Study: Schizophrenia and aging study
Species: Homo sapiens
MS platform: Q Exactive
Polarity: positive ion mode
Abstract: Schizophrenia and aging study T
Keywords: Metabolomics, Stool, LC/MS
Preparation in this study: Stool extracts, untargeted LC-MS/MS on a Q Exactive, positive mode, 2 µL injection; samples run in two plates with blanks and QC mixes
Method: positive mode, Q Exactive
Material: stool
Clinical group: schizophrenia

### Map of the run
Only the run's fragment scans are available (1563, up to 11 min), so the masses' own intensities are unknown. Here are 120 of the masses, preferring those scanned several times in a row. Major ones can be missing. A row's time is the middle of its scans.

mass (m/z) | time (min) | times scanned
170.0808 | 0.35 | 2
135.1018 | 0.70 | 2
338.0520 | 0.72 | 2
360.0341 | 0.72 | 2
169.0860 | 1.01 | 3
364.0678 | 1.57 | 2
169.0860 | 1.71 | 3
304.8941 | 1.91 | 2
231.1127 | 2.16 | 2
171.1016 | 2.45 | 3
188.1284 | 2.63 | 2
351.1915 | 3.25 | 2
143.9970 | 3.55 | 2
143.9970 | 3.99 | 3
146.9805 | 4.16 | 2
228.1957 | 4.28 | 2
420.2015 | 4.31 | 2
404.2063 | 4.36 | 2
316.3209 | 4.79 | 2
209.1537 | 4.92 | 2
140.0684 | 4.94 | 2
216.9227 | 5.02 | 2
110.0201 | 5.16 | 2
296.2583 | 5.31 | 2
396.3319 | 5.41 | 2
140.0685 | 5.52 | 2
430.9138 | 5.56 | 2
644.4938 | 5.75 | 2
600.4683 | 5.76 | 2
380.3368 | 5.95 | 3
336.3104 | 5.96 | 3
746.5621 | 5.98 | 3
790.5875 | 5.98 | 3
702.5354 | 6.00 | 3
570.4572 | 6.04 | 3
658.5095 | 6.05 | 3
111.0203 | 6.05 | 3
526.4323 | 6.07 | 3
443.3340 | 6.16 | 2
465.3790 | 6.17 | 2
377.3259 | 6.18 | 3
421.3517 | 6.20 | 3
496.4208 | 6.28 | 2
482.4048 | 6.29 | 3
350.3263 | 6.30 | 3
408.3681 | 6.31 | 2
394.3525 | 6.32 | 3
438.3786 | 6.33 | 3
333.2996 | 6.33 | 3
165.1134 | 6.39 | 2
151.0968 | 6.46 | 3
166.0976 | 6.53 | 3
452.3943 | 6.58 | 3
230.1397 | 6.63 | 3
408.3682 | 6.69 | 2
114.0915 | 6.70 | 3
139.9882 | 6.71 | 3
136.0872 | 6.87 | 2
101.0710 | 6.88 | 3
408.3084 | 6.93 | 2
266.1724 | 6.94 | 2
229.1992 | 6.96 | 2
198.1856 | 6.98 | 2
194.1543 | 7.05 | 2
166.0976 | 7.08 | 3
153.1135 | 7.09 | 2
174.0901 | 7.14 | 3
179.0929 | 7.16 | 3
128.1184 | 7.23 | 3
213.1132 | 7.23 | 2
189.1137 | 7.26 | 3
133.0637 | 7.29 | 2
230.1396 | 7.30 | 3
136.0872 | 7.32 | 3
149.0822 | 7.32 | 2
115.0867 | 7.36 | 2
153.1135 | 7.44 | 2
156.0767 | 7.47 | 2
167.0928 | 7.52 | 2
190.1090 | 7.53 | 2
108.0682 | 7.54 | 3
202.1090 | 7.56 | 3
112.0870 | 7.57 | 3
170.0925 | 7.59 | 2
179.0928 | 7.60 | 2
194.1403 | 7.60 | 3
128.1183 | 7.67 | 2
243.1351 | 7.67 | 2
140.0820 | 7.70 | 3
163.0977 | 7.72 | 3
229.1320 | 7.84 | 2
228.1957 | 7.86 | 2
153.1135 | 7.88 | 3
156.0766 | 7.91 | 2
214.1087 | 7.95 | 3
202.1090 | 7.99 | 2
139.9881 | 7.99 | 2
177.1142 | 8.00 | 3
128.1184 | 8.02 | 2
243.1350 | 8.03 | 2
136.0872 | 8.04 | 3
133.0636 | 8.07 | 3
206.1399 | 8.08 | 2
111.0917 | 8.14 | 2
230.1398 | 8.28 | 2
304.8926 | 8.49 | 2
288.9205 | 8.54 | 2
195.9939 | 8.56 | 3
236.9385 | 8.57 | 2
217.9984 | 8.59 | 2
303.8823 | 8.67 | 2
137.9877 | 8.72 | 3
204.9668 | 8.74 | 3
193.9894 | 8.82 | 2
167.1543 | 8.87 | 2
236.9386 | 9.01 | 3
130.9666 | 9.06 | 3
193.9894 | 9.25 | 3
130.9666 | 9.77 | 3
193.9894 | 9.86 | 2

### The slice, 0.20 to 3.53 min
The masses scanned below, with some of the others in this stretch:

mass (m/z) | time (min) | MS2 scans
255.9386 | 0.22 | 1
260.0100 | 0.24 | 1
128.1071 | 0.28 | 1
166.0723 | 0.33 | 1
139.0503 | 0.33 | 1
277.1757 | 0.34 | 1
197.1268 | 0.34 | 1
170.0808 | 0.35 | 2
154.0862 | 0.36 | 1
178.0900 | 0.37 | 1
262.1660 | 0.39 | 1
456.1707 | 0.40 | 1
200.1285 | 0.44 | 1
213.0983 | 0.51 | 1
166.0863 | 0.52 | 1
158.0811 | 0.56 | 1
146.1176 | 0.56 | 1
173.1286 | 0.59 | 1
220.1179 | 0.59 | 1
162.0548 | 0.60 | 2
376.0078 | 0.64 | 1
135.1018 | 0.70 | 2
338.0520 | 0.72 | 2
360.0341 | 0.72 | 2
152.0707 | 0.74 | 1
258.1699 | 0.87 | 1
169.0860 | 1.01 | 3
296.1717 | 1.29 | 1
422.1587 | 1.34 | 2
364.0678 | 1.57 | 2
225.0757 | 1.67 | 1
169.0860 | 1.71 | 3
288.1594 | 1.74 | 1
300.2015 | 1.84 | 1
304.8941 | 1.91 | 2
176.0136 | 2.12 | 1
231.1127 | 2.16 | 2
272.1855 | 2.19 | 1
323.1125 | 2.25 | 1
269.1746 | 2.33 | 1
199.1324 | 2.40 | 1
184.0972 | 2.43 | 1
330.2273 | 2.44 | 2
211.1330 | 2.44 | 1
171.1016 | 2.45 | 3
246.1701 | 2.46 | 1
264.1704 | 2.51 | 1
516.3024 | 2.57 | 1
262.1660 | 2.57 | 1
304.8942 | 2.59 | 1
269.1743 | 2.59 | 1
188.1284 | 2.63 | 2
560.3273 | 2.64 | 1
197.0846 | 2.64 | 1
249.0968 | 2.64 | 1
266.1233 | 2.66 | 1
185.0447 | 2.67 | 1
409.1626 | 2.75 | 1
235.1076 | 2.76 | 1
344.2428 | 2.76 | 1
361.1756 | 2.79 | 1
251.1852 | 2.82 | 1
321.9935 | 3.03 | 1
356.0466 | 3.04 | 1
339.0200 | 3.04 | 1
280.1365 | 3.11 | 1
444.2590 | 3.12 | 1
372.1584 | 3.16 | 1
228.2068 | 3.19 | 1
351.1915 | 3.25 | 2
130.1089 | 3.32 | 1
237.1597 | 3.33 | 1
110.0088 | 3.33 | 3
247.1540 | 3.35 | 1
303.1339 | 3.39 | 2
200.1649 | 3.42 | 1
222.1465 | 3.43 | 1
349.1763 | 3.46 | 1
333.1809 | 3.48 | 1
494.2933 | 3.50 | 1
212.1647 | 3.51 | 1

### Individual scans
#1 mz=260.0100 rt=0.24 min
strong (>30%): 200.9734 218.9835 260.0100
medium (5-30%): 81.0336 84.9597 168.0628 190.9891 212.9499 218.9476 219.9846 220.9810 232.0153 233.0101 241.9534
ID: Ion formula probably C8H8Cl2N5O+.
Peak formulas, by exact mass: 81.0336: C5H5O+; 84.9597: CH3Cl2+; 190.9891: C5H5Cl2N4+ (C3H3NO lost); 200.9734: C6H3Cl2N4+ (C2H5NO lost); 218.9835: C6H5Cl2N4O+ (C2H3N lost); 232.0153: C7H8Cl2N5+ (CO lost); 260.0100: precursor

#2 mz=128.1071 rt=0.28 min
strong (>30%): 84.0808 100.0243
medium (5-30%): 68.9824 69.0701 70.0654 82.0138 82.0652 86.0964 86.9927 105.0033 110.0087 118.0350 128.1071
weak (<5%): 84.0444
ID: Composition C7H14NO+; not identified further.
Peak formulas, by exact mass: 69.0701: C5H9+ (C2H5NO lost); 70.0654: C4H8N+ (C3H6O lost); 82.0652: C5H8N+ (C2H6O lost); 84.0444: C4H6NO+ (C3H8 lost); 84.0808: C5H10N+ (C2H4O lost); 86.0964: C5H12N+ (C2H2O lost); 128.1071: precursor

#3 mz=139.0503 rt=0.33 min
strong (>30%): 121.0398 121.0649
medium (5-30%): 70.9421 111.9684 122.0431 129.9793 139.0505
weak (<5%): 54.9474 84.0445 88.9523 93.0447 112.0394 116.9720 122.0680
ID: C6H7N2O2+; most likely C6H6N2O2 as [M+H]+. No structure assigned.
Peak formulas, by exact mass: 112.0394: C5H6NO2+ (HCN lost); 121.0398: C6H5N2O+ (H2O lost); 139.0505: precursor
Candidates for C6H6N2O2 [M+H]+, with the chance of each: 37% Urocanic acid, O=C(O)C=Cc1cnc[nH]1; 14% 2-aminonicotinic acid, Nc1ncccc1C(=O)O; 49% none of these

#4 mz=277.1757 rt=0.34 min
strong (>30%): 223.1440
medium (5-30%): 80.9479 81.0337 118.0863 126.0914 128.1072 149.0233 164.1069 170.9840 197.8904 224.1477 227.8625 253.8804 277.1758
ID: C12H25N2O5+; most likely C12H24N2O5 as [M+H]+. No structure assigned. Class: Organooxygen compounds.
Peak formulas, by exact mass: 81.0337: C5H5O+; 118.0863: C5H12NO2+; 126.0914: C7H12NO+; 128.1072: C7H14NO+; 149.0233: C8H5O3+; 164.1069: C10H14NO+; 223.1440: C12H19N2O2+ (3 H2O lost); 277.1758: precursor
Candidates for C12H24N2O5 [M+H]+, with the chance of each: 15% CC(=O)NCCCCCNCC(=O)C(O)C(O)CO (in silico); 5% CC(=O)NCCCCCNCC1(O)OCC(O)C1O (in silico); 80% none of these

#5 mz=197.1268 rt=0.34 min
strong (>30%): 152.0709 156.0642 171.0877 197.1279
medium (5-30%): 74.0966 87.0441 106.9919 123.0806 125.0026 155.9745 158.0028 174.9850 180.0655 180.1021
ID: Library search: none. No confident formula. Low-mass fragments fit 152.0709 C8H10NO2+, 123.0806 C8H11O+, 87.0441 C4H7O2+, 74.0966 C4H12N+.

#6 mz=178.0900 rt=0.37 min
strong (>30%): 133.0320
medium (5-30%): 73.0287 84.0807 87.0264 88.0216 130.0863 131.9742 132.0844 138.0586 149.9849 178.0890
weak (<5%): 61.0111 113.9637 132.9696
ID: C7H16NO2S+; most likely C7H15NO2S as [M+H]+. No structure assigned. Class: Carboxylic acids and derivatives.
Peak formulas, by exact mass: 61.0111: C2H5S+; 73.0287: C3H5O2+; 84.0807: C5H10N+ (C2H6O2S lost); 87.0264: C4H7S+ (C3H9NO2 lost); 88.0216: C3H6NS+ (C4H10O2 lost); 130.0863: C6H12NO2+ (CH4S lost); 132.0844: C6H14NS+ (CH2O2 lost); 133.0320: C5H9O2S+ (C2H7N lost); 138.0586: C4H12NO2S+ (C3H4 lost); 178.0890: precursor
Candidates for C7H15NO2S [M+H]+, with the chance of each: 35% 2-(dimethylamino)-4-methylsulfanylbutanoic acid, CSCCC(C(=O)O)N(C)C; 6% 2-(ethylamino)-4-methylsulfanylbutanoic acid, CCNC(CCSC)C(=O)O; 59% none of these

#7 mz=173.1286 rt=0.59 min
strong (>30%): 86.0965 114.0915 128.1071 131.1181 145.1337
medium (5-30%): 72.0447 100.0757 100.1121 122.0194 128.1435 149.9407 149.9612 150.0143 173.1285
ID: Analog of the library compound (CCC(=O)NCCCCCNC(C)=O); mass difference -28.0313, -C2H4. 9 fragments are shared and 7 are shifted. That gives C8H16N2O2 ([M+H]+). The scaffold is a hypothesis.
Peak formulas, by exact mass: 72.0447: C3H6NO+; 86.0965: C5H12N+ (C3H5NO2 lost); 100.0757: C5H10NO+ (C3H7NO lost); 114.0915: C6H12NO+ (C2H5NO lost); 128.1071: C7H14NO+ (CH3NO lost); 131.1181: C6H15N2O+ (C2H2O lost); 145.1337: C7H17N2O+ (CO lost); 173.1285: precursor

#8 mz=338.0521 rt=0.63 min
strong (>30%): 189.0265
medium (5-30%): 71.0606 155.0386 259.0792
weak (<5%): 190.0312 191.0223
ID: famotidine, NC(N)=Nc1nc(CSCCC(N)=NS(N)(=O)=O)cs1; C8H15N7O2S3, [M+H]+. No standard was run. Class: Azoles.
Peak formulas, by exact mass: 71.0606: C3H7N2+; 155.0386: C5H7N4S+ from *Cc1csc(N=C(N)N)n1; 189.0265: C5H9N4S2+ from *SCc1csc(N=C(N)N)n1; 259.0792: C8H15N6S2+ from *N=C(N)CCSCc1csc(N=C(N)N)n1
Candidates for C8H15N7O2S3 [M+H]+, with the chance of each: 95% famotidine, NC(N)=Nc1nc(CSCCC(N)=NS(N)(=O)=O)cs1; 5% none of these

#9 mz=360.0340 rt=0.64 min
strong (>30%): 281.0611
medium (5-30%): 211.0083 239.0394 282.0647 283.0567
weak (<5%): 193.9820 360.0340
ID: Appears at about the same time as scan 8, and the two masses fit one molecule, C8H15N7O2S3, as [M+H]+ there and [M+Na]+ here. Level 2: famotidine | C8H15N7O2S3 | [M+Na]+ | NC(N)=Nc1nc(CSCCC(N)=NS(N)(=O)=O)cs1. Class: Organoheterocyclic compounds > Azoles.
Peak formulas, by exact mass: 193.9820: C5H5N3NaS2+; 211.0083: C5H8N4NaS2+; 239.0394: C7H12N4NaS2+; 281.0611: C8H14N6NaS2+ (HNO2S lost); 360.0340: precursor

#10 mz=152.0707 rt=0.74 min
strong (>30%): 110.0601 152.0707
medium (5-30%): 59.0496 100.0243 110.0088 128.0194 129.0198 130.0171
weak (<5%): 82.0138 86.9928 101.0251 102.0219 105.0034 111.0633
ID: Acetaminophen, CC(=O)Nc1ccc(O)cc1; C8H9NO2, [M+H]+. No standard was run. Class: Phenols.
Peak formulas, by exact mass: 59.0496: C3H7O+ (C5H3NO lost); 110.0601: C6H8NO+ (C2H2O lost); 152.0707: precursor
Candidates for C8H9NO2 [M+H]+, with the chance of each: 93% Acetaminophen, CC(=O)Nc1ccc(O)cc1; 7% none of these

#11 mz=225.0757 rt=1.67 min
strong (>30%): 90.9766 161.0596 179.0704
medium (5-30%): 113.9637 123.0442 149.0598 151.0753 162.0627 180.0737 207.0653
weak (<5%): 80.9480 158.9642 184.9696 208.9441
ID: C11H13O5+; most likely C11H12O5 as [M+H]+. No structure assigned.
Peak formulas, by exact mass: 123.0442: C7H7O2+; 149.0598: C9H9O2+ (C2H4O3 lost); 151.0753: C9H11O2+ (C2H2O3 lost); 161.0596: C10H9O2+ (CH2O2 + H2O lost); 179.0704: C10H11O3+ (CH2O2 lost); 207.0653: C11H11O4+ (H2O lost)

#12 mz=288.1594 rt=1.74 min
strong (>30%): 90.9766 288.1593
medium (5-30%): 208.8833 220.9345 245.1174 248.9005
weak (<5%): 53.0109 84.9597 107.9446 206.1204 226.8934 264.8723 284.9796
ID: Ion formula probably C17H22NO3+.

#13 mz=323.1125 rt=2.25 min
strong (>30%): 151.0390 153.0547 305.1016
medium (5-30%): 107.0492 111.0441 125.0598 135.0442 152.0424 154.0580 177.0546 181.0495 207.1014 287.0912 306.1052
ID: Composition C16H19O7+; not identified further.
Peak formulas, by exact mass: 107.0492: C7H7O+; 111.0441: C6H7O2+; 125.0598: C7H9O2+; 135.0442: C8H7O2+; 151.0390: C8H7O3+; 153.0547: C8H9O3+; 177.0546: C10H9O3+; 181.0495: C9H9O4+; 207.1014: C12H15O3+; 287.0912: C16H15O5+ (2 H2O lost); 305.1016: C16H17O6+ (H2O lost)

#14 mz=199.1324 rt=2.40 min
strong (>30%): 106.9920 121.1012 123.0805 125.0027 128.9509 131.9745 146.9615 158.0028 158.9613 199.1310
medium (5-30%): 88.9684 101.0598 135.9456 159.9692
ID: Ion formula probably C11H19O3+. Some main peaks are unassigned, so the spectrum may be mixed.

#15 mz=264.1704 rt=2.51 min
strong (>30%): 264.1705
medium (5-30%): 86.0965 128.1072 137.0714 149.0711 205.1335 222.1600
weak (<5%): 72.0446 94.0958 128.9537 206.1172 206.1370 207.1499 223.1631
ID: Composition C14H22N3O2+; not identified further. Another ion of the same compound would help confirm this.
Peak formulas, by exact mass: 72.0446: C3H6NO+; 86.0965: C5H12N+; 128.1072: C7H14NO+; 137.0714: C7H9N2O+; 149.0711: C8H9N2O+; 205.1335: C12H17N2O+ (C2H5NO lost); 206.1172: C12H16NO2+ (C2H6N2 lost); 207.1499: C12H19N2O+ (C2H3NO lost); 222.1600: C12H20N3O+ (C2H2O lost); 264.1705: precursor

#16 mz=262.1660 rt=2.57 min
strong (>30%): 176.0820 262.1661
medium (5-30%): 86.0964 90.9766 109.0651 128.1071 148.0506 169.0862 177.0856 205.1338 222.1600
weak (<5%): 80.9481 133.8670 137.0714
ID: C13H20N5O+; most likely C13H19N5O as [M+H]+. No structure assigned.
Peak formulas, by exact mass: 86.0964: C5H12N+; 109.0651: C7H9O+; 128.1071: C7H14NO+; 137.0714: C7H9N2O+; 148.0506: C7H6N3O+; 176.0820: C9H10N3O+ (C4H10N2 lost); 205.1338: C12H17N2O+ (CH3N3 lost); 222.1600: C12H20N3O+ (CN2 lost); 262.1661: precursor
Candidates for C13H19N5O [M+H]+, with the chance of each: 15% O=c1n(CCCN2CCNCC2)nc2ccccn12 (in silico); 85% none of these

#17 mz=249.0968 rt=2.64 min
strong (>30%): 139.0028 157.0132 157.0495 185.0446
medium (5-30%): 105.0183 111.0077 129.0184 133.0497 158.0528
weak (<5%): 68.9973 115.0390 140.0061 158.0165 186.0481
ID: C10H17O7+; most likely C10H16O7 as [M+H]+. No structure assigned. Class: Carboxylic acids and derivatives.
Peak formulas, by exact mass: 105.0183: C3H5O4+; 111.0077: C5H3O3+; 129.0184: C5H5O4+; 133.0497: C5H9O4+; 157.0495: C7H9O4+ (C3H8O3 lost); 185.0446: C8H9O5+

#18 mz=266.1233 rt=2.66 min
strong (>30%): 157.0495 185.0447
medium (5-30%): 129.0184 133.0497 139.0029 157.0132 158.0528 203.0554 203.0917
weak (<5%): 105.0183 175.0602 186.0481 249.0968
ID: Elutes with scan 17, and together they fit one molecule, C10H16O7, as [M+H]+ there and [M+NH4]+ here. The ion is then C10H20NO7+.
Peak formulas, by exact mass: 129.0184: C5H5O4+; 133.0497: C5H9O4+; 157.0495: C7H9O4+; 175.0602: C7H11O5+ (C3H9NO2 lost); 185.0447: C8H9O5+; 203.0554: C8H11O6+; 203.0917: C9H15O5+ (CH5NO2 lost); 249.0968: C10H17O7+ (NH3 lost)
Candidates for C10H16O7 [M+NH4]+, with the chance of each: 24% CCOC(=O)CC(O)(CC(=O)OCC)C(=O)O; 18% 5-ethoxy-3-ethoxycarbonyl-3-hydroxy-5-oxopentanoic acid, CCOC(=O)CC(O)(CC(=O)O)C(=O)OCC; 4% 2-ethoxy-3-(2-ethoxy-2-oxoethyl)butanedioic acid, CCOC(=O)CC(C(=O)O)C(OCC)C(=O)O; 3% 2-ethoxy-2-(2-ethoxy-2-oxoethyl)butanedioic acid, CCOC(=O)CC(CC(=O)O)(OCC)C(=O)O; 51% none of these

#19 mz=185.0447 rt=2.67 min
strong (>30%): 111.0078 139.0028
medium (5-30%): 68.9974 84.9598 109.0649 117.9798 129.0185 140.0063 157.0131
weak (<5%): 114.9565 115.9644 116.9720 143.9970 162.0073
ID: Ion formula probably C8H9O5+.
Peak formulas, by exact mass: 68.9974: C3HO2+; 111.0078: C5H3O3+ (C3H6O2 lost); 129.0185: C5H5O4+ (C3H4O lost); 157.0131: C6H5O5+ (C2H4 lost)
Candidates for C8H8O5 [M+H]+, with the chance of each: 4% ethyl 4,6-dioxopyran-2-carboxylate, CCOC(=O)C1=CC(=O)CC(=O)O1; 4% ethyl (2E)-2-(4-hydroxy-5-oxofuran-2-ylidene)acetate, CCOC(=O)C=C1C=C(O)C(=O)O1; 3% ethyl 2-(2,5-dioxofuran-3-yl)acetate, CCOC(=O)CC1=CC(=O)OC1=O; 89% none of these

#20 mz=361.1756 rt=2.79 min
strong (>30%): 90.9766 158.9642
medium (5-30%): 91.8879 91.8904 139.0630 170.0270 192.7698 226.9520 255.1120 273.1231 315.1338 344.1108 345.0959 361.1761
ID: Ion formula probably C19H25N2O5+. Another ion of the same compound would help confirm this. Some main peaks are unassigned, so the spectrum may be mixed.

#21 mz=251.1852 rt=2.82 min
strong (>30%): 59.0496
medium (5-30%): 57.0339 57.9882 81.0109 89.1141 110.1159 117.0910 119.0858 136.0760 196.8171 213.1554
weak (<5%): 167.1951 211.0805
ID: C12H27O5+; most likely C12H26O5 as [M+H]+. No structure assigned. Class: Organooxygen compounds.
Peak formulas, by exact mass: 57.0339: C3H5O+; 59.0496: C3H7O+; 117.0910: C6H13O2+; 119.0858: C9H11+
Candidates for C12H26O5 [M+H]+, with the chance of each: 48% Tetrapropylene glycol, CC(O)COC(C)COC(C)COC(C)CO; 6% CC(O)COCC(C)OC(C)COCC(C)O; 5% 3-[3-[3-(3-hydroxypropoxy)propoxy]propoxy]propan-1-ol, OCCCOCCCOCCCOCCCO; 3% CC(O)COC(C)COCC(C)OCC(C)O; 38% none of these

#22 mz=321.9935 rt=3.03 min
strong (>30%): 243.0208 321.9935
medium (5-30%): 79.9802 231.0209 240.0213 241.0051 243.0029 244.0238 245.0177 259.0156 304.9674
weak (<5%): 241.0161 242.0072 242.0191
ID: Composition C14H9ClNO4S+; not identified further.
Peak formulas, by exact mass: 231.0209: C13H8ClO2+ (CHNO2S lost); 240.0213: C14H7ClNO+ (H2O3S lost); 243.0208: C14H8ClO2+ (HNO2S lost); 259.0156: C14H8ClO3+ (HNOS lost); 321.9935: precursor
Candidates for C14H10ClNO5S [M+H-H2O]+, with the chance of each: 28% 2-(4-chloro-3-sulfamoylbenzoyl)benzoic acid, NS(=O)(=O)c1cc(C(=O)c2ccccc2C(=O)O)ccc1Cl; 72% none of these

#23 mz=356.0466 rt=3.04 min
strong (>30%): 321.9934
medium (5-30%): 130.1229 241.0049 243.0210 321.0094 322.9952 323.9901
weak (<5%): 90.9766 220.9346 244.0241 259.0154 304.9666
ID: chlorthalidone, NS(=O)(=O)c1cc(C2(O)NC(=O)c3ccccc32)ccc1Cl; C14H11ClN2O4S, [M+NH4]+. No standard was run. Some main peaks are unassigned, so the spectrum may be mixed.

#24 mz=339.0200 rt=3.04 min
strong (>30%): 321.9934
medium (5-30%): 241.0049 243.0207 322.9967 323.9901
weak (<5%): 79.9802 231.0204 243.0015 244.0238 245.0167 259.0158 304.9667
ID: Comes out with scan 23, and together they fit one molecule, C14H11ClN2O4S, as [M+NH4]+ there and [M+H]+ here. Putatively chlorthalidone (C14H11ClN2O4S, [M+H]+): NS(=O)(=O)c1cc(C2(O)NC(=O)c3ccccc32)ccc1Cl. Belongs to Organoheterocyclic compounds / Isoindoles and derivatives.
Peak formulas, by exact mass: 231.0204: C13H8ClO2+; 243.0207: C14H8ClO2+ (H4N2O2S lost); 259.0158: C14H8ClO3+ (H4N2OS lost); 321.9934: C14H9ClNO4S+ (NH3 lost)

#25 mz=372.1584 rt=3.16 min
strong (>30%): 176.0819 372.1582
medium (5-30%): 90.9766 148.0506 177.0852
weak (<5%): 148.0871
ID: Trazodone, O=c1n(CCCN2CCN(c3cccc(Cl)c3)CC2)nc2ccccn12; C19H22ClN5O, [M+H]+. No standard was run. Class: Diazinanes.
Peak formulas, by exact mass: 148.0506: C7H6N3O+ from *Cn1nc2ccccn2c1=O; 148.0871: C8H10N3+; 176.0819: C9H10N3O+ from *CCCn1nc2ccccn2c1=O; 372.1582: precursor
Candidates for C19H22ClN5O [M+H]+, with the chance of each: 99% Trazodone, O=c1n(CCCN2CCN(c3cccc(Cl)c3)CC2)nc2ccccn12; 1% none of these

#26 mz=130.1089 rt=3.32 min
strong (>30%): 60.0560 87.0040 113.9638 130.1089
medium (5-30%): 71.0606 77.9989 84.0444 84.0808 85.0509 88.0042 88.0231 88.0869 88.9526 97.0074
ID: C4H12N5+; most likely C4H11N5 as [M+H]+. No structure assigned. Some main peaks are unassigned, so the spectrum may be mixed.

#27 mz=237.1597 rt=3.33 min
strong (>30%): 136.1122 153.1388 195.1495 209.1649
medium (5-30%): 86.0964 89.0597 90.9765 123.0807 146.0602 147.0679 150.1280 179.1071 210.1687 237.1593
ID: Composition C13H21N2O2+; not identified further.
Peak formulas, by exact mass: 86.0964: C5H12N+; 123.0807: C8H11O+; 136.1122: C9H14N+; 147.0679: C9H9NO+•; 150.1280: C10H16N+ (C3H5NO2 lost); 153.1388: C9H17N2+ (C4H4O2 lost); 179.1071: C11H15O2+ (C2H6N2 lost); 195.1495: C11H19N2O+ (C2H2O lost); 209.1649: C12H21N2O+ (CO lost); 237.1593: precursor

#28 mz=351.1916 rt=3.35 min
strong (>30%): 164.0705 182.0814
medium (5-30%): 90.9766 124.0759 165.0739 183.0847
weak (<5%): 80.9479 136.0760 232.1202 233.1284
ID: Ion formula probably C18H27N2O5+. Another ion of the same compound would help confirm this.
Peak formulas, by exact mass: 124.0759: C7H10NO+; 136.0760: C8H10NO+; 164.0705: C9H10NO2+; 182.0814: C9H12NO3+

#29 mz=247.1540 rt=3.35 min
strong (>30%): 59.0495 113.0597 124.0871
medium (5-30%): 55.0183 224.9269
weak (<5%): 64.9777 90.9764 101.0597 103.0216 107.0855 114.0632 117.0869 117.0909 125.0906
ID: Composition C12H23O5+; not identified further. Another ion of the same compound would help confirm this.
Peak formulas, by exact mass: 55.0183: C3H3O+; 59.0495: C3H7O+; 113.0597: C6H9O2+

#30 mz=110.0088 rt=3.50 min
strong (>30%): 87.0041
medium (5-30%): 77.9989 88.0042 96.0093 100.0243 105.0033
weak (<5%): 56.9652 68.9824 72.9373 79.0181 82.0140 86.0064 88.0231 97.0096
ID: Probably not a sample metabolite as such: magnesium adduct ion, MgC3H4NO2+.

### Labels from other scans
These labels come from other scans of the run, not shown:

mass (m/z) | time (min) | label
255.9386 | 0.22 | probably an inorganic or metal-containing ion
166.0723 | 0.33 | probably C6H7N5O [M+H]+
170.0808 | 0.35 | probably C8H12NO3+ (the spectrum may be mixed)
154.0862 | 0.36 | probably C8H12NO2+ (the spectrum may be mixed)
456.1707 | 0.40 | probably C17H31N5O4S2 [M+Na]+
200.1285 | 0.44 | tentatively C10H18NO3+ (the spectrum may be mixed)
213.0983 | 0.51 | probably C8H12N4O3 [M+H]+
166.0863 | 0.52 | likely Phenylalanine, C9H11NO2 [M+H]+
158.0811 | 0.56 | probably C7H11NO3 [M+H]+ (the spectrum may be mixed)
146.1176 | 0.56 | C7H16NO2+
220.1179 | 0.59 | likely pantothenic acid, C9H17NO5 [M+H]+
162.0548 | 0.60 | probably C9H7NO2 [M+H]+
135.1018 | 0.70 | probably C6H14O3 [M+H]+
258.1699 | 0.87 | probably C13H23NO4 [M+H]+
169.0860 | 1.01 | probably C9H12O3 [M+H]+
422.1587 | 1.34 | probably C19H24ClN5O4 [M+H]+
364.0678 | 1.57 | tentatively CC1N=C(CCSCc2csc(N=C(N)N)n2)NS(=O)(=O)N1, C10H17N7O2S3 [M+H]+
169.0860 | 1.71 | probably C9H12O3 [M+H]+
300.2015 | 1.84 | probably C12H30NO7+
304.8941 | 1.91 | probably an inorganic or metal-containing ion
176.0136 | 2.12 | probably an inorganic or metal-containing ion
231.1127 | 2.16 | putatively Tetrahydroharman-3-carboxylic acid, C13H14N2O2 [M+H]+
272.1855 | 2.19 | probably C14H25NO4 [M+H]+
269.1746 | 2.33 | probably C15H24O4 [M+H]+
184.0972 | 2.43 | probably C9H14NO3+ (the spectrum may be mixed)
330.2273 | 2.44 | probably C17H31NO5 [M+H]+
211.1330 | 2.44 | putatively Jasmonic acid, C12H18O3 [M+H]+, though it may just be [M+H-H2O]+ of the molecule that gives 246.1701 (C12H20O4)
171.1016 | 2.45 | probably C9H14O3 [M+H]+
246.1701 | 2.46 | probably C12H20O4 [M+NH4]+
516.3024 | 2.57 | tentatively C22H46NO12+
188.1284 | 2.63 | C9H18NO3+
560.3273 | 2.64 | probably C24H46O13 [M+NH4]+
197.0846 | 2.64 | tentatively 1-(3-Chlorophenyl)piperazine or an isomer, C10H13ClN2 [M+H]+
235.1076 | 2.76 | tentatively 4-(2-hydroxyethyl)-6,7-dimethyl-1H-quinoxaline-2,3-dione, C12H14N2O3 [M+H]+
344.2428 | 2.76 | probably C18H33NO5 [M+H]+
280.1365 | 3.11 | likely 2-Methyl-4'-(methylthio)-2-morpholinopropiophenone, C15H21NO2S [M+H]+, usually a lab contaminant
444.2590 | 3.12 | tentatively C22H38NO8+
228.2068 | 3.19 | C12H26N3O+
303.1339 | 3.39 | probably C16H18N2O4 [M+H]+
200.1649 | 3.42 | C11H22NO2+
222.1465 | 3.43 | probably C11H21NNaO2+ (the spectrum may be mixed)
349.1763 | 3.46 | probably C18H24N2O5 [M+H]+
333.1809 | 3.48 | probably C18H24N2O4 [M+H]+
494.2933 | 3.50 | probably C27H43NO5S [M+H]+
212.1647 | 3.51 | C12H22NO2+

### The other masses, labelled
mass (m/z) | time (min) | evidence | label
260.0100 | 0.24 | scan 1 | tentatively C8H8Cl2N5O+
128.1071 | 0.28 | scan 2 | C7H14NO+
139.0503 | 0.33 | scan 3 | probably C6H6N2O2 [M+H]+
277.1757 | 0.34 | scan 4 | probably C12H24N2O5 [M+H]+
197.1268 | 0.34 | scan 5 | not assigned
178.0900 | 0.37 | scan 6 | probably C7H15NO2S [M+H]+
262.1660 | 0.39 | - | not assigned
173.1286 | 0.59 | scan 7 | probably C8H16N2O2 [M+H]+
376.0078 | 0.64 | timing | probably [M+K]+ of the molecule that gives 338.0520 (famotidine)
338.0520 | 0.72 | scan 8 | famotidine, C8H15N7O2S3 [M+H]+
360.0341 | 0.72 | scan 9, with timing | probably [M+Na]+ of the molecule that gives 338.0520 (famotidine)
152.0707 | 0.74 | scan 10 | Acetaminophen, C8H9NO2 [M+H]+
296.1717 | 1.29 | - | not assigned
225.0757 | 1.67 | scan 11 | probably C11H12O5 [M+H]+
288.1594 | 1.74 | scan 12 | tentatively C17H22NO3+
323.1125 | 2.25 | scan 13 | C16H19O7+
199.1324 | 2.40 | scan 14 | tentatively C11H19O3+ (the spectrum may be mixed)
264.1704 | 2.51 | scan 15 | probably C14H22N3O2+
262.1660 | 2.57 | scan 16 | probably C13H19N5O [M+H]+
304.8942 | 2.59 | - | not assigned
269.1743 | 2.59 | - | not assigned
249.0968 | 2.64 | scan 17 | probably C10H16O7 [M+H]+
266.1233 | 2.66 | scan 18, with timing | probably [M+NH4]+ of the molecule that gives 249.0968 (C10H16O7)
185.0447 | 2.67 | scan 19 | tentatively C8H9O5+
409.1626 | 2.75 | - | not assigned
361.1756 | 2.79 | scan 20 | tentatively C19H25N2O5+ (the spectrum may be mixed)
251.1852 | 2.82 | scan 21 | probably C12H26O5 [M+H]+
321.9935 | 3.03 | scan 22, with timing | probably [M+H-NH3]+ of the molecule that gives 339.0200 (putatively chlorthalidone)
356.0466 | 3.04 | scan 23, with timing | probably [M+NH4]+ of the molecule that gives 339.0200 (putatively chlorthalidone)
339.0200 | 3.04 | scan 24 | putatively chlorthalidone, C14H11ClN2O4S [M+H]+
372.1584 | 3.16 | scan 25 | Trazodone, C19H22ClN5O [M+H]+
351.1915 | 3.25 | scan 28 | tentatively C18H27N2O5+
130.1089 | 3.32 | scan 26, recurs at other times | probably C4H11N5 [M+H]+ (the spectrum may be mixed) (perhaps background, or a peak's tail)
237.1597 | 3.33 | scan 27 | C13H21N2O2+
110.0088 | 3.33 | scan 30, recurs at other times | probably a magnesium adduct ion (perhaps background, or a peak's tail)
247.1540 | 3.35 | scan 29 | probably C12H23O5+

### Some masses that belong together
- At 0.72 min, 3 masses probably come from one molecule, famotidine (C8H15N7O2S3): 338.0520 [M+H]+, 360.0341 [M+Na]+ and 376.0078 [M+K]+.
- At 2.64 min, 2 masses probably come from one molecule, C10H16O7: 249.0968 [M+H]+ and 266.1233 [M+NH4]+.
- At 3.04 min, 3 masses probably come from one molecule, putatively chlorthalidone (C14H11ClN2O4S): 339.0200 [M+H]+, 356.0466 [M+NH4]+ and 321.9935 [M+H-NH3]+.